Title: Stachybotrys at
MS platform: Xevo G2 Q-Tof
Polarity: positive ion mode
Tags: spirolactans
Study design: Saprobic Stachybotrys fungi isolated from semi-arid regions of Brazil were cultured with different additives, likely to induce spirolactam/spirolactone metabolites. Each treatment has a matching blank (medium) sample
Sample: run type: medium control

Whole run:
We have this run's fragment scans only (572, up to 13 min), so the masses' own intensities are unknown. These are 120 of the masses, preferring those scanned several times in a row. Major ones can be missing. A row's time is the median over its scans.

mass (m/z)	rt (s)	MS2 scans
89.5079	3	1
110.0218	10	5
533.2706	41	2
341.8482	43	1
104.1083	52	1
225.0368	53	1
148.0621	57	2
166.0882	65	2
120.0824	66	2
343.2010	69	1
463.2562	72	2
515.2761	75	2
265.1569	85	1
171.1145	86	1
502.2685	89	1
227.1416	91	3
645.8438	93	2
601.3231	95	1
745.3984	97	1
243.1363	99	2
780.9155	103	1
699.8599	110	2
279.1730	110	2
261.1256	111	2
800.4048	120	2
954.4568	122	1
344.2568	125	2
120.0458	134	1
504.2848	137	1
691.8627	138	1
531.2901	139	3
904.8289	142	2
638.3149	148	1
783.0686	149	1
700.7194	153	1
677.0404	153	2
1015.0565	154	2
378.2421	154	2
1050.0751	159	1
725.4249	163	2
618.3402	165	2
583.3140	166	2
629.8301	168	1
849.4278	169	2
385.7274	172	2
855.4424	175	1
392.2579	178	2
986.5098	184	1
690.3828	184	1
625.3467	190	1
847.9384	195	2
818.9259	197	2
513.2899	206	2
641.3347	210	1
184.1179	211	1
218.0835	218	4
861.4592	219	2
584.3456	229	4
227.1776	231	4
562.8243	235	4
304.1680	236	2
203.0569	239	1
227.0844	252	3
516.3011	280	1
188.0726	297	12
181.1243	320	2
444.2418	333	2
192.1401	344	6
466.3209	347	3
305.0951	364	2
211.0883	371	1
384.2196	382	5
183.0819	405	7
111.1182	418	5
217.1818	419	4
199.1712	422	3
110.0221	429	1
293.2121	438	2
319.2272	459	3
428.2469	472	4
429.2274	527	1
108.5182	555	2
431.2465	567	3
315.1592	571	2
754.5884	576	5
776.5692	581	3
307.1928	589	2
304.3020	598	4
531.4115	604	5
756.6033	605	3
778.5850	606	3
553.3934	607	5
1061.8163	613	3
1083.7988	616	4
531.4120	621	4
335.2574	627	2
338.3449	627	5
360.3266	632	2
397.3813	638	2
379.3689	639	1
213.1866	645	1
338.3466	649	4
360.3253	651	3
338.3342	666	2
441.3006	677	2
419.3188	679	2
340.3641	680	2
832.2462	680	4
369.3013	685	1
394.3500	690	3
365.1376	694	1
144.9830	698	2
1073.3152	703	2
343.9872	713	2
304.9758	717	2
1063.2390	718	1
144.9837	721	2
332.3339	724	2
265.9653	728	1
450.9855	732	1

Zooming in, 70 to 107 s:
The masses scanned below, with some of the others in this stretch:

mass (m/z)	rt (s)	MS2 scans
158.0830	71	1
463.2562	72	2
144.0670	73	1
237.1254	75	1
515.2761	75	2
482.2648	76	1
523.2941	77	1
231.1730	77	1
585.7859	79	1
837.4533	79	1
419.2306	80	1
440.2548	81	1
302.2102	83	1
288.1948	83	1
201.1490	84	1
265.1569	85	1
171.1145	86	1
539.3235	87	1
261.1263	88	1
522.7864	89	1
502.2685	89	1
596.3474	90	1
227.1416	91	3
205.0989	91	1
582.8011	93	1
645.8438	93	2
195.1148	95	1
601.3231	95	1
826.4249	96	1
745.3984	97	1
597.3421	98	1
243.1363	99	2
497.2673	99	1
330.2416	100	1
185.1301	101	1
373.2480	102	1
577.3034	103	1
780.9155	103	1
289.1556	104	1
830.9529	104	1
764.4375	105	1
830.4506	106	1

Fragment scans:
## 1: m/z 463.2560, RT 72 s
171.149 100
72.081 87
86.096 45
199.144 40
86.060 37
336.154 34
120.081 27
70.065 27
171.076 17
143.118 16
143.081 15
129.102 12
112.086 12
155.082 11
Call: Low-mass fragments fit 171.149 C9H19N2O+, 143.081 C6H11N2O2+, 120.081 C8H10N+, 86.096 C5H12N+, 86.060 C4H8NO+, 72.081 C4H10N+, 70.065 C4H8N+.

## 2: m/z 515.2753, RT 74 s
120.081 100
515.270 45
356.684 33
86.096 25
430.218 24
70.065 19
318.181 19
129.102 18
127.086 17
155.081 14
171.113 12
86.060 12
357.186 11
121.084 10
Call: Low-mass fragments fit 120.081 C8H10N+, 86.096 C5H12N+, 86.060 C4H8NO+, 70.065 C4H8N+.

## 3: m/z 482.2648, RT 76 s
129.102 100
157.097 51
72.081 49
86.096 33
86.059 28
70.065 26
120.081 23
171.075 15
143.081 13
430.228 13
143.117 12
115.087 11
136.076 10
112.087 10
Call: Low-mass fragments fit 171.075 C7H11N2O3+, 136.076 C8H10NO+, 120.081 C8H10N+, 115.087 C5H11N2O+, 86.096 C5H12N+, 86.059 C4H8NO+, 72.081 C4H10N+, 70.065 C4H8N+.

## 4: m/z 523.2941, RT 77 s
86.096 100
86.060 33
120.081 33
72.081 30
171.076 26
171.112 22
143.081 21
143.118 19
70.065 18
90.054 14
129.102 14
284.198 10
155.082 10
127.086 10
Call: Low-mass fragments fit 129.102 C6H13N2O+, 120.081 C8H10N+, 90.054 C3H8NO2+, 86.096 C5H12N+, 86.060 C4H8NO+, 72.081 C4H10N+, 70.065 C4H8N+.

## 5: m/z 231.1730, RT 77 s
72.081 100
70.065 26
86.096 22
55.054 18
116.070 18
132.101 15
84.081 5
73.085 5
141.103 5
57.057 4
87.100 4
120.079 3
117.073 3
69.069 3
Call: C11H23N2O3+; most likely C11H22N2O3 as [M+H]+. No structure assigned. Likely class: Carboxylic acids and derivatives. This scan alone may not settle the call.
Peak formulas, by exact mass:
  55.054: C4H7+
  70.065: C4H8N+
  72.081: C4H10N+
  84.081: C5H10N+
  86.096: C5H12N+
  116.070: C5H10NO2+
  132.101: C6H14NO2+ (loss of C5H9NO)

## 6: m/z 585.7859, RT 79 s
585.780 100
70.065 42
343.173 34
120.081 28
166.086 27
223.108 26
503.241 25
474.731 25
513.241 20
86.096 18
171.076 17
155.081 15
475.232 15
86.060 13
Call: Low-mass fragments fit 120.081 C8H10N+, 86.096 C5H12N+, 86.060 C4H8NO+, 70.065 C4H8N+.

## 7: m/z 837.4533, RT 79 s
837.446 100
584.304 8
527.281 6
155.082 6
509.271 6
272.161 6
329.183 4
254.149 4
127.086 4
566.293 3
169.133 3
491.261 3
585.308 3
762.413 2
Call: Precursor loses C2H5NO2 to 762.413. Low-mass fragments fit 169.133 C9H17N2O+.

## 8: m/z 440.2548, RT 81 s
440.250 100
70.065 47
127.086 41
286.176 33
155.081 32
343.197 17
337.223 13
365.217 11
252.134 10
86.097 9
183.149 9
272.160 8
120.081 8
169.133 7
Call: Ion formula probably C20H34N5O6+. This spectrum alone may not be enough to confirm it.
Peak formulas, by exact mass:
  70.065: C4H8N+
  86.097: C5H12N+
  120.081: C8H10N+
  127.086: C6H11N2O+
  155.081: C7H11N2O2+
  169.133: C9H17N2O+
  183.149: C10H19N2O+
  252.134: C12H18N3O3+
  272.160: C12H22N3O4+
  286.176: C13H24N3O4+
  337.223: C17H29N4O3+
  343.197: C15H27N4O5+ (loss of C5H7NO)
  365.217: C18H29N4O4+ (loss of C2H5NO2)
  440.250: C20H34N5O6+ (precursor)

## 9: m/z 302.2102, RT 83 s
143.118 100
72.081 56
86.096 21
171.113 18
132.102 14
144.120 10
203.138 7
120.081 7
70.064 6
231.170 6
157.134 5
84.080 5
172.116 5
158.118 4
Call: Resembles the [M+H]+ spectrum of H-Leu-Ile-OH (CCC(C)C(NC(=O)C(N)CC(C)C)C(=O)O, m/z 245.1860); the precursor differs by +C2H3NO. 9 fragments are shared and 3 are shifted. Ion C14H28N3O4+, neutral C14H27N3O4. Treat the relationship as a lead only.
Peak formulas, by exact mass:
  70.064: C4H8N+
  72.081: C4H10N+
  84.080: C5H10N+
  86.096: C5H12N+
  120.081: C8H10N+
  132.102: C6H14NO2+
  143.118: C7H15N2O+
  203.138: C9H19N2O3+ (loss of C5H9NO)

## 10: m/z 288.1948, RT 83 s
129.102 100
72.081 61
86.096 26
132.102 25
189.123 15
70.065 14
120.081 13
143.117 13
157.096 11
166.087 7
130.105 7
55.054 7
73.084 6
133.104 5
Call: C13H26N3O4+; most likely C13H25N3O4 as [M+H]+. No structure assigned. Likely class: Carboxylic acids and derivatives.
Peak formulas, by exact mass:
  55.054: C4H7+
  70.065: C4H8N+
  72.081: C4H10N+
  86.096: C5H12N+
  120.081: C8H10N+
  129.102: C6H13N2O+
  132.102: C6H14NO2+
  143.117: C7H15N2O+
  157.096: C7H13N2O2+
  189.123: C8H17N2O3+ (loss of C5H9NO)
Chance of each structure for C13H25N3O4 [M+H]+:
  Gly-Val-Leu, CC(C)CC(NC(=O)C(NC(=O)CN)C(C)C)C(=O)O: 32%
  Gly-Val-Ile, CCC(C)C(NC(=O)C(NC(=O)CN)C(C)C)C(=O)O: 7%
  other: 61%

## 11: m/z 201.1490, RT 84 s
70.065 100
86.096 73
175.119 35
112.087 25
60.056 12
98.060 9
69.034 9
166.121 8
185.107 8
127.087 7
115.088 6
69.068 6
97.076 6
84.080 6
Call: Low-mass fragments fit 69.068 C5H9+.

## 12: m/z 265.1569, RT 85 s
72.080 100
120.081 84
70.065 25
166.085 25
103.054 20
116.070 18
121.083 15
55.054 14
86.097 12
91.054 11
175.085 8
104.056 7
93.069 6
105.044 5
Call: C14H21N2O3+; most likely C14H20N2O3 as [M+H]+. No structure assigned. Likely class: Carboxylic acids and derivatives.
Peak formulas, by exact mass:
  55.054: C4H7+
  70.065: C4H8N+
  72.080: C4H10N+
  86.097: C5H12N+
  91.054: C7H7+
  93.069: C7H9+
  103.054: C8H7+
  105.044: C6H5N2+
  116.070: C5H10NO2+
  120.081: C8H10N+
  166.085: C9H12NO2+ (loss of C5H9NO)
  175.085: C10H11N2O+ (loss of C4H10O2)

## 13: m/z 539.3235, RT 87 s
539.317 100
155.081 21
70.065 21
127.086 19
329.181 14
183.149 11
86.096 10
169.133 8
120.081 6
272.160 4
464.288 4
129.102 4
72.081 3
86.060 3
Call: C25H43N6O7+; most likely C25H42N6O7 as [M+H]+. No structure assigned. Likely class: Polypeptides.
Peak formulas, by exact mass:
  70.065: C4H8N+
  72.081: C4H10N+
  86.060: C4H8NO+
  86.096: C5H12N+
  120.081: C8H10N+
  127.086: C6H11N2O+
  129.102: C6H13N2O+
  155.081: C7H11N2O2+
  169.133: C9H17N2O+
  183.149: C10H19N2O+
  272.160: C12H22N3O4+
  329.181: C14H25N4O5+
  464.288: C23H38N5O5+ (loss of C2H5NO2)
  539.317: C25H43N6O7+ (precursor)

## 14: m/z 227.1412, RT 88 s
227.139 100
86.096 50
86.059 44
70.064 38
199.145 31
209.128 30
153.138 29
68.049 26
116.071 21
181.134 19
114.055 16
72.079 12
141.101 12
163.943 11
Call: C11H19N2O3+; most likely C11H18N2O3 as [M+H]+. No structure assigned. Likely class: Carboxylic acids and derivatives.
Peak formulas, by exact mass:
  68.049: C4H6N+
  70.064: C4H8N+
  86.059: C4H8NO+
  86.096: C5H12N+
  114.055: C5H8NO2+
  116.071: C5H10NO2+
  141.101: C7H13N2O+ (loss of C4H6O2)
  153.138: C9H17N2+ (loss of C2H2O3)
  181.134: C10H17N2O+ (loss of CH2O2)
  209.128: C11H17N2O2+ (loss of H2O)
  227.139: C11H19N2O3+ (precursor)
Chance of each structure for C11H18N2O3 [M+H]+:
  CC(C)CC1NC(=O)C2C(O)CCN2C1=O: 30%
  CCC(C)C1NC(=O)C2C(O)CCN2C1=O: 22%
  cyclo(L-Leu-L-4-Hyp), CC(C)CC1NC(=O)C2CC(O)CN2C1=O: 9%
  CCC(C)C1NC(=O)C2CCC(O)N2C1=O: 4%
  CCC(C)C1NC(=O)C2CC(O)CN2C1=O: 4%
  other: 31%

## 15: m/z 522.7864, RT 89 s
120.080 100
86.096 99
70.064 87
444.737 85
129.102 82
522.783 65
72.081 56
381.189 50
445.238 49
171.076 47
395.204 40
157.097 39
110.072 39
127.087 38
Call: Low-mass fragments fit 127.087 C6H11N2O+, 120.080 C8H10N+, 86.096 C5H12N+, 72.081 C4H10N+, 70.064 C4H8N+.

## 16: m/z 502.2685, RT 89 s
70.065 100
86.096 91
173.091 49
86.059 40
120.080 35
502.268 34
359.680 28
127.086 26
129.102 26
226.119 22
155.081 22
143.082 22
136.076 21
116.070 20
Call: Low-mass fragments fit 136.076 C8H10NO+, 129.102 C6H13N2O+, 120.080 C8H10N+, 116.070 C5H10NO2+, 86.096 C5H12N+, 86.059 C4H8NO+, 70.065 C4H8N+.

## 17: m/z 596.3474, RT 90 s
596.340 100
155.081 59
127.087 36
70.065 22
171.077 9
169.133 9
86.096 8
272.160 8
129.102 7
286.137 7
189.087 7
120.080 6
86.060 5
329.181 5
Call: Low-mass fragments fit 169.133 C9H17N2O+, 129.102 C6H13N2O+, 127.087 C6H11N2O+, 120.080 C8H10N+, 86.096 C5H12N+, 86.060 C4H8NO+, 70.065 C4H8N+.

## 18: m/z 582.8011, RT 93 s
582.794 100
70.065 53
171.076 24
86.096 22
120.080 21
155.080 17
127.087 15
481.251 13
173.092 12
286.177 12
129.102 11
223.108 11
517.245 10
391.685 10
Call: Low-mass fragments fit 129.102 C6H13N2O+, 127.087 C6H11N2O+, 120.080 C8H10N+, 86.096 C5H12N+, 70.065 C4H8N+.

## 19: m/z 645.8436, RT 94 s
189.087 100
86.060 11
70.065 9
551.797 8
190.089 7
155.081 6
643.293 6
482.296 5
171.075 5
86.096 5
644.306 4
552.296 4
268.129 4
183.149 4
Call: Low-mass fragments fit 86.060 C4H8NO+, 70.065 C4H8N+.

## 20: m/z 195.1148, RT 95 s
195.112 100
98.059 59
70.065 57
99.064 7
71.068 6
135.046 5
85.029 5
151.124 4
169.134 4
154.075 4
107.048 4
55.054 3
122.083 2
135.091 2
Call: Ion formula C10H15N2O2+; adduct and structure open.
Peak formulas, by exact mass:
  55.054: C4H7+
  70.065: C4H8N+
  85.029: C4H5O2+
  98.059: C5H8NO+ (loss of C5H7NO)
  107.048: C7H7O+ (loss of C3H8N2O)
  195.112: C10H15N2O2+ (precursor)

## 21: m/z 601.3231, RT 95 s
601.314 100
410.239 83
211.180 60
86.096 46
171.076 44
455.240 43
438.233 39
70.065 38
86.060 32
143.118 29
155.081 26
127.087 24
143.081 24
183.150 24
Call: Low-mass fragments fit 143.118 C7H15N2O+, 127.087 C6H11N2O+, 86.096 C5H12N+, 86.060 C4H8NO+, 70.065 C4H8N+.

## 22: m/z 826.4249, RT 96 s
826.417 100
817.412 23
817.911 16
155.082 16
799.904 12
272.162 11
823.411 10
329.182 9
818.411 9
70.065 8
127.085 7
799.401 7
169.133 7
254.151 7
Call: Precursor loses HCN to 799.401. Low-mass fragments fit 169.133 C9H17N2O+, 70.065 C4H8N+.

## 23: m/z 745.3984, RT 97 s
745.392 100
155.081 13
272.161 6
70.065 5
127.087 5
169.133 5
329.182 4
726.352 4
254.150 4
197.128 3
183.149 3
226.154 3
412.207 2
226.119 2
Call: Low-mass fragments fit 127.087 C6H11N2O+, 70.065 C4H8N+.

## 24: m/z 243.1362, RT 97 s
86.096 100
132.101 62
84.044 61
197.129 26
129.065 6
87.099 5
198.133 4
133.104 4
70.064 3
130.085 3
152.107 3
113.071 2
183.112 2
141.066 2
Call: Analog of Pyroglutamylvaline (CC(C)C(NC(=O)C1CCC(=O)N1)C(=O)O); mass difference +14.0157, +CH2. (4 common, 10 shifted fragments) Formula C11H18N2O4, [M+H]+. Suggests one more CH2 (methylated form or homolog). Treat the relationship as a lead only.
Peak formulas, by exact mass:
  70.064: C4H8N+
  84.044: C4H6NO+
  86.096: C5H12N+
  129.065: C5H9N2O2+
  130.085: C6H12NO2+
  132.101: C6H14NO2+
  152.107: C9H14NO+ (loss of C2H5NO3)
  183.112: C9H15N2O2+ (loss of C2H4O2)
  197.129: C10H17N2O2+ (loss of CH2O2)

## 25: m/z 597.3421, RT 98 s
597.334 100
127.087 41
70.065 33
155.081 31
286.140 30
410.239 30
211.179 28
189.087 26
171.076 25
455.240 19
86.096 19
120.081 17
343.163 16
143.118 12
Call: Low-mass fragments fit 127.087 C6H11N2O+, 120.081 C8H10N+, 86.096 C5H12N+, 70.065 C4H8N+.

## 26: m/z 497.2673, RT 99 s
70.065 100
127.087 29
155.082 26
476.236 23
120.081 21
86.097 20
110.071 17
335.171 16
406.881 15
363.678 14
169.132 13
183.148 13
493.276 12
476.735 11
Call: Low-mass fragments fit 127.087 C6H11N2O+, 120.081 C8H10N+, 86.097 C5H12N+, 70.065 C4H8N+.

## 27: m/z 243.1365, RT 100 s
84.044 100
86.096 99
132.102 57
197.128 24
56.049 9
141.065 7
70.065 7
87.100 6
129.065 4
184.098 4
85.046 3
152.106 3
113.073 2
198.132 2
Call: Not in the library, but it fragments like Pyroglutamylvaline (CC(C)C(NC(=O)C1CCC(=O)N1)C(=O)O) offset by +14.0157 = +CH2. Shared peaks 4, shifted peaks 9. Formula C11H18N2O4, [M+H]+. Most simply one more CH2 (methylated form or homolog), position undetermined. The formula is firmer than the structure.
Peak formulas, by exact mass:
  56.049: C3H6N+
  70.065: C4H8N+
  84.044: C4H6NO+
  86.096: C5H12N+
  129.065: C5H9N2O2+
  132.102: C6H14NO2+
  152.106: C9H14NO+ (loss of C2H5NO3)
  197.128: C10H17N2O2+ (loss of CH2O2)

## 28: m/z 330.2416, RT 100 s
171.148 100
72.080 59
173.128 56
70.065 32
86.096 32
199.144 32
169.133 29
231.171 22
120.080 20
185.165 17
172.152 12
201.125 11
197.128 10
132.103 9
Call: C16H32N3O4+; most likely C16H31N3O4 as [M+H]+. No structure assigned.
Peak formulas, by exact mass:
  70.065: C4H8N+
  72.080: C4H10N+
  86.096: C5H12N+
  120.080: C8H10N+
  169.133: C9H17N2O+
  171.148: C9H19N2O+
  173.128: C8H17N2O2+
  185.165: C10H21N2O+
  197.128: C10H17N2O2+
  199.144: C10H19N2O2+
  231.171: C11H23N2O3+ (loss of C5H9NO)

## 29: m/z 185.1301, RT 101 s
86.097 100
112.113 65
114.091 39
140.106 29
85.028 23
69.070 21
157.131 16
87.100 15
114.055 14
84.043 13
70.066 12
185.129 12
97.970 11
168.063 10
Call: C9H17N2O2+; most likely C9H16N2O2 as [M+H]+. No structure assigned. Likely class: Carboxylic acids and derivatives.
Peak formulas, by exact mass:
  69.070: C5H9+
  70.066: C4H8N+
  84.043: C4H6NO+
  85.028: C4H5O2+
  86.097: C5H12N+ (loss of C4H5NO2)
  114.055: C5H8NO2+ (loss of C4H9N)
  114.091: C6H12NO+ (loss of C3H5NO)
  140.106: C8H14NO+ (loss of CH3NO)
  185.129: C9H17N2O2+ (precursor)
Chance of each structure for C9H16N2O2 [M+H]+:
  3-[(2S)-Butan-2-yl]-6-methylpiperazine-2,5-dione, CCC(C)C1NC(=O)C(C)NC1=O: 32%
  3-methyl-6-(2-methylpropyl)piperazine-2,5-dione, CC(C)CC1NC(=O)C(C)NC1=O: 7%
  other: 61%

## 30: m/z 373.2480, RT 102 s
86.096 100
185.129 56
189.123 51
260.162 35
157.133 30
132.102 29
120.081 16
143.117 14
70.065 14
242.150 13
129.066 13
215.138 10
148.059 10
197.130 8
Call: C17H33N4O5+; most likely C17H32N4O5 as [M+H]+. No structure assigned. Likely class: Polypeptides.
Peak formulas, by exact mass:
  70.065: C4H8N+
  86.096: C5H12N+
  120.081: C8H10N+
  129.066: C5H9N2O2+
  132.102: C6H14NO2+
  143.117: C7H15N2O+
  157.133: C8H17N2O+
  185.129: C9H17N2O2+
  189.123: C8H17N2O3+
  215.138: C10H19N2O3+

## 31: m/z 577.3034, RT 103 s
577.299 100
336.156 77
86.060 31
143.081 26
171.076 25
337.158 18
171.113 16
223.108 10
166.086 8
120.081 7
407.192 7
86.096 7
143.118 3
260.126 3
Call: Ion formula probably C27H41N6O8+.
Peak formulas, by exact mass:
  86.060: C4H8NO+
  86.096: C5H12N+
  120.081: C8H10N+
  143.081: C6H11N2O2+
  143.118: C7H15N2O+
  166.086: C9H12NO2+
  171.076: C7H11N2O3+
  171.113: C8H15N2O2+
  223.108: C11H15N2O3+
  407.192: C19H27N4O6+
  577.299: C27H41N6O8+ (precursor)

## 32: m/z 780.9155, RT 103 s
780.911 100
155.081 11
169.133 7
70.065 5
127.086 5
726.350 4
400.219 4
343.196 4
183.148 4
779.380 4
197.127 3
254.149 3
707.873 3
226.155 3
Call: Low-mass fragments fit 169.133 C9H17N2O+, 70.065 C4H8N+.

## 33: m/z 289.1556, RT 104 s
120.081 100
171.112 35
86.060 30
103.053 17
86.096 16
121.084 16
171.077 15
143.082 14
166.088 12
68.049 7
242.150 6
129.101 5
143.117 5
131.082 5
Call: Low-mass fragments fit 120.081 C8H10N+, 103.053 C8H7+, 86.096 C5H12N+, 86.060 C4H8NO+, 68.049 C4H6N+. Tentative formulas, best first: C16H21N2O3+ 0.14.

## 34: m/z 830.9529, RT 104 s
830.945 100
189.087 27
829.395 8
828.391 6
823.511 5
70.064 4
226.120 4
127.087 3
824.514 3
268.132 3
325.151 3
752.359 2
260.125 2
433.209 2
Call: Low-mass fragments fit 127.087 C6H11N2O+, 70.064 C4H8N+.

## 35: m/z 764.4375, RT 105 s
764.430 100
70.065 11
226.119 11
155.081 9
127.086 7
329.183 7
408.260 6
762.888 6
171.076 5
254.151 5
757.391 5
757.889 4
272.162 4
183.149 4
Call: Low-mass fragments fit 70.065 C4H8N+.

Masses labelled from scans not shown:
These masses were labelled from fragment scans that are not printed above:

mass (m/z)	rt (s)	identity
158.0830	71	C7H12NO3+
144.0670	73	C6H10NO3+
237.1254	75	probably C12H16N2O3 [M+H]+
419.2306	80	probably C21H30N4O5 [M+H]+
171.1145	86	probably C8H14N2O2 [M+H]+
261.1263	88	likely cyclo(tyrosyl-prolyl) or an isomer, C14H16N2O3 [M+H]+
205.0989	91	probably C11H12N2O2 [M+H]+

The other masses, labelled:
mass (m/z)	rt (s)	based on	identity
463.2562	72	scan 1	unlabelled
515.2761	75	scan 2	unlabelled
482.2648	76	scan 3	unlabelled
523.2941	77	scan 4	unlabelled
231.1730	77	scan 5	probably C11H22N2O3 [M+H]+
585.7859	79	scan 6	unlabelled
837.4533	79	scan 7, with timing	probably [2M+H]+ of the molecule that gives 419.2306 (C21H30N4O5)
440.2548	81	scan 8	tentatively C20H34N5O6+
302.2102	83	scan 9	probably C14H27N3O4 [M+H]+
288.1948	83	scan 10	probably C13H25N3O4 [M+H]+
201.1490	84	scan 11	unlabelled
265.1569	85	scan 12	probably C14H20N2O3 [M+H]+
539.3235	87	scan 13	probably C25H42N6O7 [M+H]+
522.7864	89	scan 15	unlabelled
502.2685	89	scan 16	unlabelled
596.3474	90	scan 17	unlabelled
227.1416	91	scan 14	probably C11H18N2O3 [M+H]+
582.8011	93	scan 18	unlabelled
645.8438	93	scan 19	unlabelled
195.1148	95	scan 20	C10H15N2O2+
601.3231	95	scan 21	unlabelled
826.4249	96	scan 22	unlabelled
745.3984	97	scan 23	unlabelled
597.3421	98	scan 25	unlabelled
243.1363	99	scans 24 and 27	probably C11H18N2O4 [M+H]+
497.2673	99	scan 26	unlabelled
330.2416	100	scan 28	probably C16H31N3O4 [M+H]+
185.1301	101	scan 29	probably C9H16N2O2 [M+H]+
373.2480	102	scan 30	probably C17H32N4O5 [M+H]+
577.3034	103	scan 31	tentatively C27H41N6O8+
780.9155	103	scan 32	unlabelled
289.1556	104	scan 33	unlabelled
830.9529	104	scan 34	unlabelled
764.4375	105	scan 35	unlabelled
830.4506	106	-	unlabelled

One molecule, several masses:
- At 80 s, 2 masses probably come from one molecule, C21H30N4O5: 419.2306 [M+H]+ and 837.4533 [2M+H]+.